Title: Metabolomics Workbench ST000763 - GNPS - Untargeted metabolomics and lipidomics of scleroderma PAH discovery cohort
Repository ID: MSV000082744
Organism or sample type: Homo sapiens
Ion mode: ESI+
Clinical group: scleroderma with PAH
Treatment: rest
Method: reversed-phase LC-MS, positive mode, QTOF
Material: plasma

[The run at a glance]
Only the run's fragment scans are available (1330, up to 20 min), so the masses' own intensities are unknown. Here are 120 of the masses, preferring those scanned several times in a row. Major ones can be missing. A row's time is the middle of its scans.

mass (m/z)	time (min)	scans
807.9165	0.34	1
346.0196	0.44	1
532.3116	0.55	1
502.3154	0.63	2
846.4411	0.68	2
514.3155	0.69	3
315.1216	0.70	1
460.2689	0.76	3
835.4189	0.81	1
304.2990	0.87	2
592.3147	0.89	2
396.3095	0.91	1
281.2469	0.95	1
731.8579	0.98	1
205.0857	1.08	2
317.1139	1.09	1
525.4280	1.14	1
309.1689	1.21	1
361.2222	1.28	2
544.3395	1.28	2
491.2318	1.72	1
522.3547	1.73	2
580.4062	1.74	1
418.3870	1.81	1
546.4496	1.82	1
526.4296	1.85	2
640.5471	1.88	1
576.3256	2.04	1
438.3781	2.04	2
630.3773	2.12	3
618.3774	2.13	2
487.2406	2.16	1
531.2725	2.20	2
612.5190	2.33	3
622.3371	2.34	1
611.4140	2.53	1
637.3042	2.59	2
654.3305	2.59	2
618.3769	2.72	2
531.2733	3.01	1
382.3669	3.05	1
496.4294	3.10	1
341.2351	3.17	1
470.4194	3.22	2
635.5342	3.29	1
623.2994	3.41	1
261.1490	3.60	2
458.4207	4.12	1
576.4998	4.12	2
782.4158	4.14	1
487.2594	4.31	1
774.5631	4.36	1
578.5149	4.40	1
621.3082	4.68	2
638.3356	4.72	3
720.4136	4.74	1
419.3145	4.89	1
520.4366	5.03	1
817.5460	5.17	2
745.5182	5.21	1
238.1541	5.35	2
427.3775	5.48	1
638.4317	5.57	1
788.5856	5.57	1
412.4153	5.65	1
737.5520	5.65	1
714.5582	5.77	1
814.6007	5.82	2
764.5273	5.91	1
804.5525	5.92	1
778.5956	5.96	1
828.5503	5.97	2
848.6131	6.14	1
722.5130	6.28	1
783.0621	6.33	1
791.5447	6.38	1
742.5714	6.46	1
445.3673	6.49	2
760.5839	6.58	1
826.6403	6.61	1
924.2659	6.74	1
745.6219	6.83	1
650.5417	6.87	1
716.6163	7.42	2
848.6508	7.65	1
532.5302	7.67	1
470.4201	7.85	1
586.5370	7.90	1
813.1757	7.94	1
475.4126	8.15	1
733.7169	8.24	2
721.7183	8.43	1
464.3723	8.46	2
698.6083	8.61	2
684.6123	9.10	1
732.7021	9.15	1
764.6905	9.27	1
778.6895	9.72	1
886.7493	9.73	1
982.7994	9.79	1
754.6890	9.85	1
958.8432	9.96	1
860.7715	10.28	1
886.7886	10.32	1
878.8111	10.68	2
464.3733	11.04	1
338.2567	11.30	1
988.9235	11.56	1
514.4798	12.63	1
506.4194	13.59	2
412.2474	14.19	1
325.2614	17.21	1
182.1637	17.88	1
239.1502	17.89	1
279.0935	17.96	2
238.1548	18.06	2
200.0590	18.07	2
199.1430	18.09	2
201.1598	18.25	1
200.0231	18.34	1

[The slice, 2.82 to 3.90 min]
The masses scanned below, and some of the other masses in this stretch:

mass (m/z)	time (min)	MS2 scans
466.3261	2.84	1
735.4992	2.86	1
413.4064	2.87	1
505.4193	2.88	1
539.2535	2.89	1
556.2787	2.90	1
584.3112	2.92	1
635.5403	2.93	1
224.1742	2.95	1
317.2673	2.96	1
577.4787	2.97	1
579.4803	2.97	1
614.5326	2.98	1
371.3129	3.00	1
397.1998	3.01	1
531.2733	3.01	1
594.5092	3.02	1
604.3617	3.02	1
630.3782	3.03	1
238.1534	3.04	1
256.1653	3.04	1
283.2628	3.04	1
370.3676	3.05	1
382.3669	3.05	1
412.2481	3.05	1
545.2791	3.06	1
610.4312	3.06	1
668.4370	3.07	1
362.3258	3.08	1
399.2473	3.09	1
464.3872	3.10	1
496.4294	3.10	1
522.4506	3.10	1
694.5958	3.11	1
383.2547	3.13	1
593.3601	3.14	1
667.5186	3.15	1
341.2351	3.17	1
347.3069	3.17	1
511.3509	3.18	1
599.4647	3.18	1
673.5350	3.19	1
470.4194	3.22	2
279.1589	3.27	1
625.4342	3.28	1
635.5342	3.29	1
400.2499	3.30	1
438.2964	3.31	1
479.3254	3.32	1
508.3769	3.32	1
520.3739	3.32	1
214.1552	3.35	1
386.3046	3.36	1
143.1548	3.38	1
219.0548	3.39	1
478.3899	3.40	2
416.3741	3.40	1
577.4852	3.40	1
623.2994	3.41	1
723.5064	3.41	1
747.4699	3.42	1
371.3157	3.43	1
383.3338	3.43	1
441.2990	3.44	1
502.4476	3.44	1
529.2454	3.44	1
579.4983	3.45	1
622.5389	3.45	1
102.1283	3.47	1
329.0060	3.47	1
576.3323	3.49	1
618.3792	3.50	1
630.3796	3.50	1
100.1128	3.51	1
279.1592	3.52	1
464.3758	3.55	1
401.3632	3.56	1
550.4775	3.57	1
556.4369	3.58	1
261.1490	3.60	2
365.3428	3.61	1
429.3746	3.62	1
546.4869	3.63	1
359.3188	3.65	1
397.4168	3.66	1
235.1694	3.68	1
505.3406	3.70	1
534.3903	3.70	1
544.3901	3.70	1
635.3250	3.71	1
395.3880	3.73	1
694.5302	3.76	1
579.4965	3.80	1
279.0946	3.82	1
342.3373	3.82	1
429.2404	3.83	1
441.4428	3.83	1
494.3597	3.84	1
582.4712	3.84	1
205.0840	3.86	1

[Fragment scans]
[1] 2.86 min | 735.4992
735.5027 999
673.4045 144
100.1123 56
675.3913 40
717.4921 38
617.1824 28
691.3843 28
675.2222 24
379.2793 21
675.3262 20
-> Formula candidates: C37H71N2O12+, score 0.22. Losses from the precursor: H2O to 717.4921. Small ions: 100.1123 C6H14N+.

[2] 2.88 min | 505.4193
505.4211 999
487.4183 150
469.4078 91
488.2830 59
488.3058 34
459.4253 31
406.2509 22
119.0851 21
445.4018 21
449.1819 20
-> Losses from the precursor: C2H4O2 to 445.4018.

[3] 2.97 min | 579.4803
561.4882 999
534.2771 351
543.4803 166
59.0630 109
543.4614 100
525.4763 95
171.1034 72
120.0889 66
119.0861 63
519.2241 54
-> Losses from the precursor: 2 H2O to 543.4614. Small ions: 119.0861 C9H11+.

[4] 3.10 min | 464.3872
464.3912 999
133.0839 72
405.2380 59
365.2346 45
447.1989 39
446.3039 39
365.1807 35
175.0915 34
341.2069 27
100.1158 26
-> No confident match or formula.

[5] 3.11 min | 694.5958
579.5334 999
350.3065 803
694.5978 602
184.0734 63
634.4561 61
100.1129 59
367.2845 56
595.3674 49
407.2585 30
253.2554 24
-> Formula candidates: C42H80NO6+, score 0.38. Small ions: 100.1129 C6H14N+.

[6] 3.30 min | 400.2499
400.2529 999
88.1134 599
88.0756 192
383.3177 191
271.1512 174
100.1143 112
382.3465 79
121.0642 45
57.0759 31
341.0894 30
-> Small ions: 88.1134 C5H14N+, 88.0756 C4H10NO+.

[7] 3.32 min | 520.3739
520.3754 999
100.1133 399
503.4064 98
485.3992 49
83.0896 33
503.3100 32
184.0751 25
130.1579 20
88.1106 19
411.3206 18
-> Small ions: 130.1579 C8H20N+, 100.1133 C6H14N+.

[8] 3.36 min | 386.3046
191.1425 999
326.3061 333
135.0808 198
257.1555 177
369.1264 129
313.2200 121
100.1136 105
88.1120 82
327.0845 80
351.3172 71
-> Tentative composition C25H40NO2+. (p = 0.84).
Ranked candidates for C25H36O2 [M+NH4]+:
- 2,2'-Methylenebis(6-tert-butyl-4-ethylphenol), CCc1cc(Cc2cc(CC)cc(C(C)(C)C)c2O)c(O)c(C(C)(C)C)c1: 0.28
- something else: 0.72
Peaks:
- 88.1120: C5H14N+
- 100.1136: C6H14N+
- 135.0808: C9H11O+
- 191.1425: C13H19O+ loss of C12H21NO
- 257.1555: C17H21O2+ loss of C8H19N

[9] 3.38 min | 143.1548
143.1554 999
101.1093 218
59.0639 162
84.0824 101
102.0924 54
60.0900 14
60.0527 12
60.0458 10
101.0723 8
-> Tentative composition C8H19N2+. The call may need more than this one scan.

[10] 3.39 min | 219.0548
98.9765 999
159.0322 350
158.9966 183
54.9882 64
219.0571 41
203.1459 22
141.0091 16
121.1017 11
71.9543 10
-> Likely metal adduct ion. (p = 0.60)

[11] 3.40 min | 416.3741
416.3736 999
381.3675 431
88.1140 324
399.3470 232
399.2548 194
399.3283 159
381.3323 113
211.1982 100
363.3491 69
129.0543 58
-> Tentative composition C24H50NO4+. This scan alone may not settle the call.

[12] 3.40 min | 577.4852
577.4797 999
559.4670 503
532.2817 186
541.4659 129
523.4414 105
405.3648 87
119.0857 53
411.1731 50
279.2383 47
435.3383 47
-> Tentative composition C36H65O5+. This scan alone may not settle the call.

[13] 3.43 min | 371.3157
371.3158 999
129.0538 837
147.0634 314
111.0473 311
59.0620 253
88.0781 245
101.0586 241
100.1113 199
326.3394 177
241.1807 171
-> Composition C22H43O4+; not identified further. This scan alone may not settle the call.

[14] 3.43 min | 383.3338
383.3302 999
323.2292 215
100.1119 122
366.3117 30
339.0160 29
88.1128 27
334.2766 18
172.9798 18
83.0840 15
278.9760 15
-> Small ions: 100.1119 C6H14N+, 88.1128 C5H14N+.

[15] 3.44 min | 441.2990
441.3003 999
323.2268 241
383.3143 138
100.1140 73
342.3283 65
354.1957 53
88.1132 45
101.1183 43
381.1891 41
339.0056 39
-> Tentative composition C23H46KO5+. Another ion of the same compound would help confirm this.

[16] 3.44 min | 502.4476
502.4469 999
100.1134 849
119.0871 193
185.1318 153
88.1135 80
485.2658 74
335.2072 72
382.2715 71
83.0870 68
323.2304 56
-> Formula candidates: C29H60NO5+, score 0.67. Under C29H60NO5+: assigned ions: 185.1318 C14H17+, 119.0871 C9H11+, 83.0870 C6H11+.

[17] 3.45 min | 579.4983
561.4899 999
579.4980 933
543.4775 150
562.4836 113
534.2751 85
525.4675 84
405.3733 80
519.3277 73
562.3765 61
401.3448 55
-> Tentative composition C36H67O5+. (p = 0.89).
Peaks:
- 405.3733: C27H49O2+ loss of C9H18O3
- 525.4675: C36H61O2+ loss of 3 H2O
- 543.4775: C36H63O3+ loss of 2 H2O
- 561.4899: C36H65O4+ loss of H2O
- 579.4980: precursor

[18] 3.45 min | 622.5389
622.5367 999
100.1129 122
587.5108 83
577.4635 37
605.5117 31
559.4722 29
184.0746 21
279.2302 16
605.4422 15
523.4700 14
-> Tentative composition C38H72NO5+. This scan alone may not settle the call. (p = 0.73).
Peaks:
- 279.2302: C18H31O2+
- 523.4700: C33H63O4+ loss of C5H9NO
- 559.4722: C36H63O4+
- 605.5117: C38H69O5+ loss of NH3
- 622.5367: precursor

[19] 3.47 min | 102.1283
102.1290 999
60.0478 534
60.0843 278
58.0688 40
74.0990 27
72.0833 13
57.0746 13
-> Tentative composition C6H16N+.

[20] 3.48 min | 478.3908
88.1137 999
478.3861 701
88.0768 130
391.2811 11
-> Tentative composition C29H52NO4+. This scan alone may not settle the call. Much of the strong signal is not assigned to this ion.

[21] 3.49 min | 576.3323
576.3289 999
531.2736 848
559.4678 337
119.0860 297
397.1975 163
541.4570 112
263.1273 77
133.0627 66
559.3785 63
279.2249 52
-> Losses from the precursor: C2H7N to 531.2736. Small ions: 119.0860 C9H11+.

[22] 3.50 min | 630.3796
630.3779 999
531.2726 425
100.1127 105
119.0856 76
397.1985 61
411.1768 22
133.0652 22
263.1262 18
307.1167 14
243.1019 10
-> Formula candidates: C39H52NO6+, score 0.23. Small ions: 119.0856 C9H11+, 100.1127 C6H14N+.

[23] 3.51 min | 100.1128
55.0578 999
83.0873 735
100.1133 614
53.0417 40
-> Composition C6H14N+; not identified further.

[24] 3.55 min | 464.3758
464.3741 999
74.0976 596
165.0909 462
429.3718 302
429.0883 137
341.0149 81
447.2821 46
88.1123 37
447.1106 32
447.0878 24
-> Tentative composition C28H50NO4+. This scan alone may not settle the call. (p = 0.51).
Peaks:
- 74.0976: C4H12N+
- 88.1123: C5H14N+
- 165.0909: C10H13O2+
- 464.3741: precursor

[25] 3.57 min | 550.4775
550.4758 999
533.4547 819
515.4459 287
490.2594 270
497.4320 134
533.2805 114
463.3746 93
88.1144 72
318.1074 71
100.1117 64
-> Losses from the precursor: NH3 to 533.4547. Small ions: 100.1117 C6H14N+.

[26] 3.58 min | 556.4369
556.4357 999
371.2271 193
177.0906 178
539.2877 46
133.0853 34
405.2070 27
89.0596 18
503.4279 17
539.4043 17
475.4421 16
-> Small ions: 89.0596 C4H9O2+.

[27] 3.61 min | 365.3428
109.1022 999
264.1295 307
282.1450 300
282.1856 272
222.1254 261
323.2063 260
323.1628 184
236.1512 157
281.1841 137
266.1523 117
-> Small ions: 109.1022 C8H13+.

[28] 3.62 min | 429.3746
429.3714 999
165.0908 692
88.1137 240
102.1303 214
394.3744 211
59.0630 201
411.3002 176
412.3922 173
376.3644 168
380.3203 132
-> Composition C29H49O2+; not identified further. This scan alone may not settle the call.

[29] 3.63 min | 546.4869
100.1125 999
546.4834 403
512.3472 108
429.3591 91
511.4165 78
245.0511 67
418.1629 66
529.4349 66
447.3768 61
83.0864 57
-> Small ions: 100.1125 C6H14N+, 83.0864 C6H11+.

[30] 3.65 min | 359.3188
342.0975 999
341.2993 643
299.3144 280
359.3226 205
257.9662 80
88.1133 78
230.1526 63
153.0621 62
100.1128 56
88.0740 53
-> Composition C21H43O4+; not identified further. This scan alone may not settle the call.

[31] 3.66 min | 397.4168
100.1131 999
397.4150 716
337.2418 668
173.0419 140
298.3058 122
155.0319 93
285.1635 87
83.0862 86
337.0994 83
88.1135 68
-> Small ions: 100.1131 C6H14N+, 88.1135 C5H14N+, 83.0862 C6H11+.

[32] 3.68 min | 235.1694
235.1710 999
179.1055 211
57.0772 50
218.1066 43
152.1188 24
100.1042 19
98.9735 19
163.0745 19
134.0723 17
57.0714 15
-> Likely 3,5-Ditert-butyl-4-hydroxybenzaldehyde, CC(C)(C)c1cc(C=O)cc(C(C)(C)C)c1O (C15H22O2, [M+H]+). This scan alone may not settle the call. (p = 0.80).
Ranked candidates for C15H22O2 [M+H]+:
- 3,5-Ditert-butyl-4-hydroxybenzaldehyde, CC(C)(C)c1cc(C=O)cc(C(C)(C)C)c1O: 0.80
- 3,5-Di-tert-butylsalicylaldehyde, CC(C)(C)c1cc(C=O)c(O)c(C(C)(C)C)c1: 0.05
- something else: 0.15
Peaks:
- 57.0714: C4H9+ (piece *C(C)(C)C)
- 163.0745: C10H11O2+ loss of C5H12
- 179.1055: C11H15O2+ (piece *c1cc(C=O)cc(C(C)(C)C)c1O)
- 235.1710: precursor

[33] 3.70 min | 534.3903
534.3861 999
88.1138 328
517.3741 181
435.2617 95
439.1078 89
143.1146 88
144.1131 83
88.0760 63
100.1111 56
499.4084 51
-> Small ions: 100.1111 C6H14N+, 88.0760 C4H10NO+.

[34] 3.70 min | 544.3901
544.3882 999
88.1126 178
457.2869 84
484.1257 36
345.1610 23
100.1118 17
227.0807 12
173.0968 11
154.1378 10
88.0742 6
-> Formula candidates: C35H50N3O2+, score 0.15. Small ions: 100.1118 C6H14N+, 88.1126 C5H14N+.

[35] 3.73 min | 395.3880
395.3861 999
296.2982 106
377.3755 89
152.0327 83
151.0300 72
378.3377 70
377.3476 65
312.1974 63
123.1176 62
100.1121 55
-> Small ions: 123.1176 C9H15+, 100.1121 C6H14N+.

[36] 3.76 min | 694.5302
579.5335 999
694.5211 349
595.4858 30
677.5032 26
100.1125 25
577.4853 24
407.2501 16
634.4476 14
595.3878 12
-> Tentative composition C37H77NO8P+.

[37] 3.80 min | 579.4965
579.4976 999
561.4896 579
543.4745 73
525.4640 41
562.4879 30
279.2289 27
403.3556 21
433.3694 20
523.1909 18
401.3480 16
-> C36H67O5+; most likely C36H66O5 as [M+H]+. No structure assigned. This scan alone may not settle the call. (p = 0.74).
Peaks:
- 525.4640: C36H61O2+ loss of 3 H2O
- 543.4745: C36H63O3+ loss of 2 H2O
- 561.4896: C36H65O4+ loss of H2O
- 579.4976: precursor

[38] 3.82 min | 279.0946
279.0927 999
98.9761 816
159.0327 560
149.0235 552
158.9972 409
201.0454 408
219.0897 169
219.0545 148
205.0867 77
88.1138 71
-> Composition C18H16OP+; not identified further. Much of the strong signal is not assigned to this ion.

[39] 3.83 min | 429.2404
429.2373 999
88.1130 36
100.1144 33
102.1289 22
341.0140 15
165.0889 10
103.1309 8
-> Likely siloxane background ion. This scan alone may not settle the call. (p = 0.93)

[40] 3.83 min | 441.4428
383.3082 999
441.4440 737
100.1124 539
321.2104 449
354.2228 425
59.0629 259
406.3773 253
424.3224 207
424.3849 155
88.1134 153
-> Small ions: 100.1124 C6H14N+, 88.1134 C5H14N+.

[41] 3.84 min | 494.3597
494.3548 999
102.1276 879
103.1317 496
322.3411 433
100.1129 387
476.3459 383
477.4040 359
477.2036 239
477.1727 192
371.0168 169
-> Small ions: 102.1276 C6H16N+, 100.1129 C6H14N+.

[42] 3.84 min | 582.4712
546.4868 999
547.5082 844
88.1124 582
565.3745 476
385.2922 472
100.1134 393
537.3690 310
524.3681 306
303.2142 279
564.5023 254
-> Small ions: 100.1134 C6H14N+, 88.1124 C5H14N+.

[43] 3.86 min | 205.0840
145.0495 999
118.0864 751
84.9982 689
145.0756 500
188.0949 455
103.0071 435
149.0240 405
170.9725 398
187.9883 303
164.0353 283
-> Tentative composition C12H13O3+. The call may need more than this one scan.

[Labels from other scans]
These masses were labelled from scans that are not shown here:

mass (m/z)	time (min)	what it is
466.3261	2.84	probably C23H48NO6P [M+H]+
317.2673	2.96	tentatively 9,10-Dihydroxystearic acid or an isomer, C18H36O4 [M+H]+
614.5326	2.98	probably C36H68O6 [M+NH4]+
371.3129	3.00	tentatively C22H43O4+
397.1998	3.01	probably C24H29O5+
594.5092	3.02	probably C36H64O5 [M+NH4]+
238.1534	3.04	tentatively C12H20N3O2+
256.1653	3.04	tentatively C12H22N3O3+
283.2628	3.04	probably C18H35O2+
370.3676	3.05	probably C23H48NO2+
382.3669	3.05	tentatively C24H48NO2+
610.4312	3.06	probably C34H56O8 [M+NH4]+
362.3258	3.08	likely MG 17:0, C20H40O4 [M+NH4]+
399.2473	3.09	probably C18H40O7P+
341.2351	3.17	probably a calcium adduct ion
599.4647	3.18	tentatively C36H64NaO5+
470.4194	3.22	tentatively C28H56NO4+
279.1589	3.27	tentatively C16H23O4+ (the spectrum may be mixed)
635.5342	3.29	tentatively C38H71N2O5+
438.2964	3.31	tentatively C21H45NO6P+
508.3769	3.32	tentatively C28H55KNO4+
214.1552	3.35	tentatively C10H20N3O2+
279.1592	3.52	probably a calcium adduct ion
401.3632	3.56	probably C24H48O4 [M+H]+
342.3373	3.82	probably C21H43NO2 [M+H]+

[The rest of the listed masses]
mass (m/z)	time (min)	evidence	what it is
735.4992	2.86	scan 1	unlabelled
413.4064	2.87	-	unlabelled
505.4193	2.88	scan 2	unlabelled
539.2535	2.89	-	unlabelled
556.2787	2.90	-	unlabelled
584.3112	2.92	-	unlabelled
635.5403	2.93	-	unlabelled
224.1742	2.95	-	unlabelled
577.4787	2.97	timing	probably [M+H]+ of the molecule that gives 594.5092 (C36H64O5)
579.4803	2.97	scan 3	unlabelled
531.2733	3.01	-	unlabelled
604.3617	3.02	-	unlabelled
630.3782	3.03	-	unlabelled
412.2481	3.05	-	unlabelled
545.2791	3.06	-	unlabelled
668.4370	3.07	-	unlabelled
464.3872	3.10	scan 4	unlabelled
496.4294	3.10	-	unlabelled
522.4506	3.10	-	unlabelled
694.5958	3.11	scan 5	unlabelled
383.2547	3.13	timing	probably [M+K]+ of the molecule that gives 362.3258 (likely MG 17:0)
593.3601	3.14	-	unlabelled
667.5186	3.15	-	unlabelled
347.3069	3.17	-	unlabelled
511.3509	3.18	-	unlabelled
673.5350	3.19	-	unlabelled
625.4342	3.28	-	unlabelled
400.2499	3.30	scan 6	unlabelled
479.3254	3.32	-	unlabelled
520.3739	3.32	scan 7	unlabelled
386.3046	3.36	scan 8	tentatively C25H40NO2+
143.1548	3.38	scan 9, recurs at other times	tentatively C8H19N2+ (perhaps background, or a peak's tail)
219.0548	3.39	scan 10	probably a metal adduct ion
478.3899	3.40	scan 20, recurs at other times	tentatively C29H52NO4+ (the spectrum may be mixed) (perhaps background, or a peak's tail)
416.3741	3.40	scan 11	tentatively C24H50NO4+
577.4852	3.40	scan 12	tentatively C36H65O5+
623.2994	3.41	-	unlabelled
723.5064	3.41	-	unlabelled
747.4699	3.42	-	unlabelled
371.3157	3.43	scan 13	probably C22H43O4+
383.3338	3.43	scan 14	unlabelled
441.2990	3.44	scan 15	tentatively C23H46KO5+
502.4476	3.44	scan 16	unlabelled
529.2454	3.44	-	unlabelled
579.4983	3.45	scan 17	tentatively C36H67O5+
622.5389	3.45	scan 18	tentatively C38H72NO5+
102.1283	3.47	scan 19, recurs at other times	tentatively C6H16N+ (perhaps background, or a peak's tail)
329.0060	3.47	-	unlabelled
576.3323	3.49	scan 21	unlabelled
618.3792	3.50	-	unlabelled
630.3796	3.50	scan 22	unlabelled
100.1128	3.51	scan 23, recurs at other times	probably C6H14N+ (perhaps background, or a peak's tail)
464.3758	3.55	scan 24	tentatively C28H50NO4+
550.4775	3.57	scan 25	unlabelled
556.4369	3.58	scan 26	unlabelled
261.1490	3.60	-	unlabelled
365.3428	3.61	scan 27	unlabelled
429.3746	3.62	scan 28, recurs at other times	probably C29H49O2+ (perhaps background, or a peak's tail)
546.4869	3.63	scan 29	unlabelled
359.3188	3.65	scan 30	probably C21H43O4+
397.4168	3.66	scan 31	unlabelled
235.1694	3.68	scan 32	likely 3,5-Ditert-butyl-4-hydroxybenzaldehyde, C15H22O2 [M+H]+, usually a lab contaminant
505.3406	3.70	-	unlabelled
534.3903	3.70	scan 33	unlabelled
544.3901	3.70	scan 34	unlabelled
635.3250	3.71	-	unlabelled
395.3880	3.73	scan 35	unlabelled
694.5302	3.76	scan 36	tentatively C37H77NO8P+
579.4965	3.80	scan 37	probably C36H66O5 [M+H]+
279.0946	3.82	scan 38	probably C18H16OP+ (the spectrum may be mixed)
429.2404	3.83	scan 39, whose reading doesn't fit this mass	unlabelled
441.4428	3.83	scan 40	unlabelled
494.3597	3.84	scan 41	unlabelled
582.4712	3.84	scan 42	unlabelled
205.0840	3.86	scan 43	tentatively C12H13O3+

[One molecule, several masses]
- At 3.02 min, 2 masses probably come from one molecule, C36H64O5: 594.5092 [M+NH4]+ and 577.4787 [M+H]+.
- At 3.08 min, 2 masses probably come from one molecule, likely MG 17:0 (C20H40O4): 362.3258 [M+NH4]+ and 383.2547 [M+K]+.